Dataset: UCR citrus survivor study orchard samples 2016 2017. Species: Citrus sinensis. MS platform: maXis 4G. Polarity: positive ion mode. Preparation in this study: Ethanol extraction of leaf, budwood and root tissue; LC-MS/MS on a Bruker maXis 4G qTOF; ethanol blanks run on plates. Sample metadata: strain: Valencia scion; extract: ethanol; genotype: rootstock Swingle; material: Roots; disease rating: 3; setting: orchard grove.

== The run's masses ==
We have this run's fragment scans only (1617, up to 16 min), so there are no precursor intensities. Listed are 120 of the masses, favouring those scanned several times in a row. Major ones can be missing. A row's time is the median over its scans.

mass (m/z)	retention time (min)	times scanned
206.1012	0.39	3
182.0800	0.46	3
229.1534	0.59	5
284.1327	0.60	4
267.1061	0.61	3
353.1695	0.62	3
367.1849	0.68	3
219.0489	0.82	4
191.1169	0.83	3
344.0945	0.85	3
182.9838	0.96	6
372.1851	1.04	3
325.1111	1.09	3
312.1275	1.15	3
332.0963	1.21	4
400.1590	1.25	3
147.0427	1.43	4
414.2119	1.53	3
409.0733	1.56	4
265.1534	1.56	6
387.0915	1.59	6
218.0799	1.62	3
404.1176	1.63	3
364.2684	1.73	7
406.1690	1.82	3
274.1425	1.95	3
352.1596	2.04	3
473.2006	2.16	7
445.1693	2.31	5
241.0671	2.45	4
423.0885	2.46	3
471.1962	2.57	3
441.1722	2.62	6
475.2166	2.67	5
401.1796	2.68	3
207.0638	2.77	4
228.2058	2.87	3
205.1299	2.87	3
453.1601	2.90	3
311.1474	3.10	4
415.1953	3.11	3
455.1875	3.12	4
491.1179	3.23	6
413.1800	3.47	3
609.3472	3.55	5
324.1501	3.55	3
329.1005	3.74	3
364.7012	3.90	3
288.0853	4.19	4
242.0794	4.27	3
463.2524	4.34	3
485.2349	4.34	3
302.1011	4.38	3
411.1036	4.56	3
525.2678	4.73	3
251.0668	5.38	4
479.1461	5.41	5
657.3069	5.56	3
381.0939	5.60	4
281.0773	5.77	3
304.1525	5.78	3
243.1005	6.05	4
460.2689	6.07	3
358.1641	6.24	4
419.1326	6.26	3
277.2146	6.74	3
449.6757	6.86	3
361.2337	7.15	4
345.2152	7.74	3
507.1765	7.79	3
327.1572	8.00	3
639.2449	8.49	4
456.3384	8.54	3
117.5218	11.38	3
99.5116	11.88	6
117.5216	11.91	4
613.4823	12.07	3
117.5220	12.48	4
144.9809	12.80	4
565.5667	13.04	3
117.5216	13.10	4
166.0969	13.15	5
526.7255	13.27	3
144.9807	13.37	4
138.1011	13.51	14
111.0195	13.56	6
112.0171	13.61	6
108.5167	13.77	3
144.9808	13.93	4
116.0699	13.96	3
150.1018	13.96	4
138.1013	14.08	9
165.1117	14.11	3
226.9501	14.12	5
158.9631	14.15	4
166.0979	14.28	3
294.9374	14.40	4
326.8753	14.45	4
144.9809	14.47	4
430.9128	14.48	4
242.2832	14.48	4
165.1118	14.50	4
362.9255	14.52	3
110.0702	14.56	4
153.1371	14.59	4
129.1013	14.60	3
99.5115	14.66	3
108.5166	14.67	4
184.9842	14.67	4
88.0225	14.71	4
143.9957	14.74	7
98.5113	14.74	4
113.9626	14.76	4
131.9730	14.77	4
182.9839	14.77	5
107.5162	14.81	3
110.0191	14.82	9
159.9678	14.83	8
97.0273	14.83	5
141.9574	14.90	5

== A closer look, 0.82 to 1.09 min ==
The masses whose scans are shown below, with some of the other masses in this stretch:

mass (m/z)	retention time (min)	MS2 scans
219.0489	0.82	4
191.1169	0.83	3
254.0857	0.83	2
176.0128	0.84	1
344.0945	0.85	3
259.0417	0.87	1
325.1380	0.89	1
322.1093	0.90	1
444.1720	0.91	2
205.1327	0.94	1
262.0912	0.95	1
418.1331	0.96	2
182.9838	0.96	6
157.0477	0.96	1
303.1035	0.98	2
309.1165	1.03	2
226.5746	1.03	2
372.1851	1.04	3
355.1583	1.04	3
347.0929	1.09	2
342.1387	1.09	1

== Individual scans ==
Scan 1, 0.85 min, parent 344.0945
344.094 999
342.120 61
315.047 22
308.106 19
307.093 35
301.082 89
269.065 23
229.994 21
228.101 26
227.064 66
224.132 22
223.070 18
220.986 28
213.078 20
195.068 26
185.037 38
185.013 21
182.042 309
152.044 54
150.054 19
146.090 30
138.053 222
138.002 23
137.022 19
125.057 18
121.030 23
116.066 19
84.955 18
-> Mass differences fit C6H10O5 to 182.042. Low-mass fragments fit 146.090 C5H12N3O2+.

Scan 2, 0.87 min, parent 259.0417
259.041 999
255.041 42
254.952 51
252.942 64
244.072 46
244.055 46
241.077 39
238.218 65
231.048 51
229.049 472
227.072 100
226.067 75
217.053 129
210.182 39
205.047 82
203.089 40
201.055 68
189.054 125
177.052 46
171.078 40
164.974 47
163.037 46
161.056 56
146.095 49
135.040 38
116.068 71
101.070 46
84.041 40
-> Unknown.

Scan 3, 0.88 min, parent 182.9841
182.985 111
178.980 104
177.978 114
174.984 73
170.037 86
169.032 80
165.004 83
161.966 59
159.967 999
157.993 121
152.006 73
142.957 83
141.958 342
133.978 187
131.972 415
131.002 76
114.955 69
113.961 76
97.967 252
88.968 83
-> Reads as inorganic or metal-containing ion. (p = 0.80)

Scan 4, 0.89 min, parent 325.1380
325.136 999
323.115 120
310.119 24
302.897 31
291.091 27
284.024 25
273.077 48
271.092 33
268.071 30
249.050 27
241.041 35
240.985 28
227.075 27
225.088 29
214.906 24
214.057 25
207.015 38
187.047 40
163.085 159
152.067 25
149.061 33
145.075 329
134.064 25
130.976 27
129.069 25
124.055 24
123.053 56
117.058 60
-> Mass differences fit C6H10O5 to 163.085, C6H12O6 to 145.075.

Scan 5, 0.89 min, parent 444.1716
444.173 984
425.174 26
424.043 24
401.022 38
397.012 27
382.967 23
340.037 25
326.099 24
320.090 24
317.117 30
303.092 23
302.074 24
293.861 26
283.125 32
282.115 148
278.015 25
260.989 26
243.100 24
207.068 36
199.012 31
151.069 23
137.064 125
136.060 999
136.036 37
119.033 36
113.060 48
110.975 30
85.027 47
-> Likely formula C17H25N5O9 ([M+H]+, ion C17H26N5O9+). (p = 0.88). Class: Purine nucleosides. This scan alone may not settle the call.
Chance of each structure for C17H25N5O9 [M+H]+: COC1C(OC2OC(CO)C(O)C(O)C2O)C(CO)OC1n1cnc2c(N)ncnc21 (in silico): 0.05 | COC1C(CO)OC(n2cnc3c(N)ncnc32)C1OC1OC(CO)C(O)C(O)C1O (in silico): 0.05 | none of these: 0.90
Assigned peaks: 113.060 C6H9O2+ | 444.173 precursor

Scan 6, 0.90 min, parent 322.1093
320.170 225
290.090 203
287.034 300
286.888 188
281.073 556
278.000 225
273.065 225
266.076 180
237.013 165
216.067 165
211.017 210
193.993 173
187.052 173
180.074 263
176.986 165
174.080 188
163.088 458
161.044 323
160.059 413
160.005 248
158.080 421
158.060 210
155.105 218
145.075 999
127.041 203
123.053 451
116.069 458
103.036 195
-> Low-mass fragments fit 116.069 C5H10NO2+.

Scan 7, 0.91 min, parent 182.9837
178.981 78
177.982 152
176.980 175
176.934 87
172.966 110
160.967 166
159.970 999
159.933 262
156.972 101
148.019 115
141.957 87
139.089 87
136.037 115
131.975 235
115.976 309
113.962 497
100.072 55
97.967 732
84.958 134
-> Reads as inorganic or metal-containing ion. (p = 0.80)

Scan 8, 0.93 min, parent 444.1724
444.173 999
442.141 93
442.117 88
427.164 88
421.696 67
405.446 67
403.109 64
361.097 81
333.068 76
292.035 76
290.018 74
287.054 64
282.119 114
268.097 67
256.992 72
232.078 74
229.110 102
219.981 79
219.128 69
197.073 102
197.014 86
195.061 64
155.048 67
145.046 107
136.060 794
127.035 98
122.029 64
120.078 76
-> Likely formula C17H25N5O9 ([M+H]+, ion C17H26N5O9+). (p = 0.88). Class: Purine nucleosides. This scan alone may not settle the call.
Chance of each structure for C17H25N5O9 [M+H]+: COC1C(OC2OC(CO)C(O)C(O)C2O)C(CO)OC1n1cnc2c(N)ncnc21 (in silico): 0.05 | COC1C(CO)OC(n2cnc3c(N)ncnc32)C1OC1OC(CO)C(O)C(O)C1O (in silico): 0.05 | none of these: 0.90
Assigned peaks: 155.048 C11H7O+ | 195.061 C5H11N2O6+ | 219.981 C4H2N3O8+ | 229.110 C5H17N4O6+ | 256.992 C9H5O9+ | 444.173 precursor

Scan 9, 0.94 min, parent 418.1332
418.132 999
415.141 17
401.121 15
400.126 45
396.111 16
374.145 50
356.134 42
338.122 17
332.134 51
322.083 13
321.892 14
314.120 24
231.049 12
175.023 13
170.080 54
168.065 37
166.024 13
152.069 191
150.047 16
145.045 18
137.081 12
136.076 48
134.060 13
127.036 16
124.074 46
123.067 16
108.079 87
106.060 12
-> Likely Cc1ncc(COC2OC(COC(=O)CC(=O)O)C(O)C(O)C2O)c(CO)c1O or a close isomer (C17H23NO11, [M+H]+). (p = 0.71). Class: Pyridines and derivatives.
Assigned peaks: 108.079 C7H10N+ | 124.074 C7H10NO+ | 134.060 C8H8NO+ | 136.076 C8H10NO+ | 152.069 C8H10NO2+ | 168.065 C8H10NO3+ | 170.080 C8H12NO3+ | 175.023 C6H7O6+ | 231.049 C9H11O7+ | 314.120 C14H20NO7+ | 332.134 C14H22NO8+ | 338.122 C16H20NO7+ | 356.134 C16H22NO8+ | 374.145 C16H24NO9+ | 418.132 precursor

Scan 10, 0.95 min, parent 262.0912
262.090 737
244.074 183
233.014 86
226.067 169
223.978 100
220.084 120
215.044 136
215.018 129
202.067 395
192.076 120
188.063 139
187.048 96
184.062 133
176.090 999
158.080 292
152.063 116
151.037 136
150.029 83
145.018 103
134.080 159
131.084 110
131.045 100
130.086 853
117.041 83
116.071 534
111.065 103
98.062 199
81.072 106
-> Best ion formula, uncertain: C10H16NO7+. (p = 0.60).
Chance of each structure for C10H15NO7 [M+H]+: 2-(3-carboxypropanoylamino)hexanedioic acid, O=C(O)CCCC(NC(=O)CCC(=O)O)C(=O)O: 0.14 | 5-acetamido-6-acetyl-2,4-dihydroxyoxane-2-carboxylic acid, CC(=O)NC1C(O)CC(O)(C(=O)O)OC1C(C)=O: 0.04 | none of these: 0.82
Assigned peaks: 116.071 C5H10NO2+ | 130.086 C6H12NO2+ | 134.080 C5H12NO3+ | 151.037 C8H7O3+ | 158.080 C7H12NO3+ | 176.090 C7H14NO4+ | 262.090 precursor

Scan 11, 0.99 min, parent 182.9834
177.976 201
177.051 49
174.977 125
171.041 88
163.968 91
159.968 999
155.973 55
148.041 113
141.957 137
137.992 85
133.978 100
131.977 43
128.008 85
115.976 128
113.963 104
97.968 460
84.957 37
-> Reads as inorganic or metal-containing ion. (p = 0.80)

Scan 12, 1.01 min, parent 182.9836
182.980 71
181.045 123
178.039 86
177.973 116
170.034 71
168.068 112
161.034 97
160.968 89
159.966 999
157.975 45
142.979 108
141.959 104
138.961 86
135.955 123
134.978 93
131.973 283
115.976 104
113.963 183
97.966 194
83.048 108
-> Reads as inorganic or metal-containing ion. (p = 0.80)

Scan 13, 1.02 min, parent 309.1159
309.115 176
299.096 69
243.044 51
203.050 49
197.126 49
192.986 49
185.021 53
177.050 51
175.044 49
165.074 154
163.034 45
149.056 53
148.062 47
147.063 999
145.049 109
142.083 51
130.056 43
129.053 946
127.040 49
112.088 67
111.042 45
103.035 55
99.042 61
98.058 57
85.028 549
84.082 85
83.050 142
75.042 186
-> Likely formula C12H20O9 ([M+H]+, ion C12H21O9+). (p = 0.84).
Assigned peaks: 75.042 C3H7O2+ | 85.028 C4H5O2+ | 111.042 C6H7O2+ | 129.053 C6H9O3+ | 145.049 C6H9O4+ | 147.063 C6H11O4+ | 165.074 C6H13O5+ | 309.115 precursor

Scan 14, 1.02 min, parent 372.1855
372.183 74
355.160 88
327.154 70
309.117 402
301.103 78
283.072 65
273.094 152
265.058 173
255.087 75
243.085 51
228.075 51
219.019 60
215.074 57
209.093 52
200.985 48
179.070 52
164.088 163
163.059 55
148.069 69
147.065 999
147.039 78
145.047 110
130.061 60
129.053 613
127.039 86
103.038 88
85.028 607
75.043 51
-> Likely formula C14H26O10 ([M+NH4]+, ion C14H30NO10+). (p = 0.95). Class: Organooxygen compounds.
Chance of each structure for C14H26O10 [M+NH4]+: Ethyl rutinoside, CCOC1OC(COC2OC(C)C(O)C(O)C2O)C(O)C(O)C1O: 0.13 | CCOC1OC(CO)C(O)C(O)C1OC1OC(C)C(O)C(O)C1O (in silico): 0.06 | none of these: 0.81
Assigned peaks: 75.043 C3H7O2+ | 85.028 C4H5O2+ | 103.038 C4H7O3+ | 127.039 C6H7O3+ | 129.053 C6H9O3+ | 145.047 C6H9O4+ | 147.065 C6H11O4+ | 163.059 C6H11O5+ | 179.070 C10H11O3+ | 215.074 C6H15O8+ | 243.085 C11H15O6+ | 273.094 C12H17O7+ | 309.117 C12H21O9+ | 355.160 C14H27O10+ | 372.183 precursor

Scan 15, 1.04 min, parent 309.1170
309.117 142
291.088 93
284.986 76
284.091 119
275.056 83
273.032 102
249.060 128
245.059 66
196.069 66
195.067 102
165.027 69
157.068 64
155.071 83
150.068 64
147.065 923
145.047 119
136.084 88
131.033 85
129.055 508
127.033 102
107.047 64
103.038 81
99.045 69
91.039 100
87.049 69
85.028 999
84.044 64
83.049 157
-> The ion is C12H21O9+. (p = 0.98).
Chance of each structure: Neohesperidose, CC1OC(OC2C(O)OC(CO)C(O)C2O)C(O)C(O)C1O as [M+H-H2O]+: 0.24 | OCC1OC(OC2C3COC2C(O)CO3)C(O)C(O)C1O as [M+H]+: 0.11 | CC1(C(=O)O)OC1CCOC1OC(CO)C(O)C(O)C1O as [M+H]+: 0.06 | none of these: 0.59
Assigned peaks: 83.049 C5H7O+ | 85.028 C4H5O2+ | 91.039 C3H7O3+ | 99.045 C5H7O2+ | 103.038 C4H7O3+ | 107.047 C7H7O+ | 131.033 C5H7O4+ | 145.047 C6H9O4+ | 147.065 C6H11O4+ | 249.060 C9H13O8+ | 309.117 precursor

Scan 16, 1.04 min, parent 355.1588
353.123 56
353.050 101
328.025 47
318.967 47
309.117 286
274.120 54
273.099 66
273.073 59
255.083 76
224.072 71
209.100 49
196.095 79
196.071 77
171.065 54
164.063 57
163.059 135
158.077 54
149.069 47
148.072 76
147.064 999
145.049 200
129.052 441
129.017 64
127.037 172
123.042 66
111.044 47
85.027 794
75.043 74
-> Appears at about the same time as scan 14, and the two masses fit one molecule, C14H26O10, as [M+NH4]+ there and [M+H]+ here. The ion is then C14H27O10+.
Chance of each structure for C14H26O10 [M+H]+: Ethyl rutinoside, CCOC1OC(COC2OC(C)C(O)C(O)C2O)C(O)C(O)C1O: 0.15 | CCOC1OC(CO)C(OC2OC(C)C(O)C(O)C2O)C(O)C1O (in silico): 0.07 | none of these: 0.78
Assigned peaks: 75.043 C3H7O2+ | 85.027 C4H5O2+ | 111.044 C6H7O2+ | 123.042 C7H7O2+ | 127.037 C6H7O3+ | 129.017 C5H5O4+ | 145.049 C6H9O4+ | 147.064 C6H11O4+ | 163.059 C6H11O5+ | 171.065 C8H11O4+ | 209.100 C8H17O6+ | 255.083 C12H15O6+ | 309.117 C12H21O9+

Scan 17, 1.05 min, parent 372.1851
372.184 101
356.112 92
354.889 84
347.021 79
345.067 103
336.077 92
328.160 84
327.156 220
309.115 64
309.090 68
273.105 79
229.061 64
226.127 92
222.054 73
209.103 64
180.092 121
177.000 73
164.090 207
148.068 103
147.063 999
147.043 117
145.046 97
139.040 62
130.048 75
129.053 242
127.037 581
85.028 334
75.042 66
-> The ion is C14H30NO10+. (p = 0.97). Class: Organooxygen compounds. This scan alone may not settle the call.
Assigned peaks: 75.042 C3H7O2+ | 85.028 C4H5O2+ | 127.037 C6H7O3+ | 129.053 C6H9O3+ | 147.043 C9H7O2+ | 147.063 C6H11O4+ | 164.090 C6H14NO4+ | 177.000 C5H5O7+ | 226.127 C8H20NO6+ | 309.115 C12H21O9+ | 372.184 precursor

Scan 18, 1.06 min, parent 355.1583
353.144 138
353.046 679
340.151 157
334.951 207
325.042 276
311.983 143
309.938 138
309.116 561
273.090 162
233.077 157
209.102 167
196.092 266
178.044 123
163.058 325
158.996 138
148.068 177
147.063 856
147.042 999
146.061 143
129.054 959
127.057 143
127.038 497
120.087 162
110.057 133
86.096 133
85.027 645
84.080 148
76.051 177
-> Elutes with scan 14, and the two masses fit one molecule, C14H26O10, as [M+NH4]+ there and [M+H]+ here. From this scan alone: Mass differences fit C2H6O to 309.116, C6H10O4 to 209.102. Low-mass fragments fit 86.096 C5H12N+, 84.080 C5H10N+.

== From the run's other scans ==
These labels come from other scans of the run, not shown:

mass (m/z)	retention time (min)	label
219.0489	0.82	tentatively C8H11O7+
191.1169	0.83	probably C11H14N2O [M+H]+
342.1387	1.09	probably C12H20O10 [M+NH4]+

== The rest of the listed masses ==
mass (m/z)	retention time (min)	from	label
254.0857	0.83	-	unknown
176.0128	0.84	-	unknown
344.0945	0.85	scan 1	unknown
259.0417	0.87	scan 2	unknown
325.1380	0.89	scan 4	unknown
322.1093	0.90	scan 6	unknown
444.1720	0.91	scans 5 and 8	probably C17H25N5O9 [M+H]+
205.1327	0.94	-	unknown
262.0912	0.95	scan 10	tentatively C10H16NO7+
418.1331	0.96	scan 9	likely Cc1ncc(COC2OC(COC(=O)CC(=O)O)C(O)C(O)C2O)c(CO)c1O or an isomer, C17H23NO11 [M+H]+
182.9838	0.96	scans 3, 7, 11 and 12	probably an inorganic or metal-containing ion
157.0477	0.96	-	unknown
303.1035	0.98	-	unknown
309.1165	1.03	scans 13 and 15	probably C12H20O9 [M+H]+
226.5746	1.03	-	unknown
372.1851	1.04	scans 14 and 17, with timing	probably [M+NH4]+ of the molecule that gives 355.1583 (C14H26O10)
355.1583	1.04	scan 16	probably C14H26O10 [M+H]+
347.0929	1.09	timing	probably [M+Na]+ of the molecule that gives 342.1387 (C12H20O10)

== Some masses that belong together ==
- At 1.04 min, 2 masses probably come from one molecule, C14H26O10: 355.1583 [M+H]+ and 372.1851 [M+NH4]+.
- At 1.09 min, 2 masses probably come from one molecule, C12H20O10: 342.1387 [M+NH4]+ and 347.0929 [M+Na]+.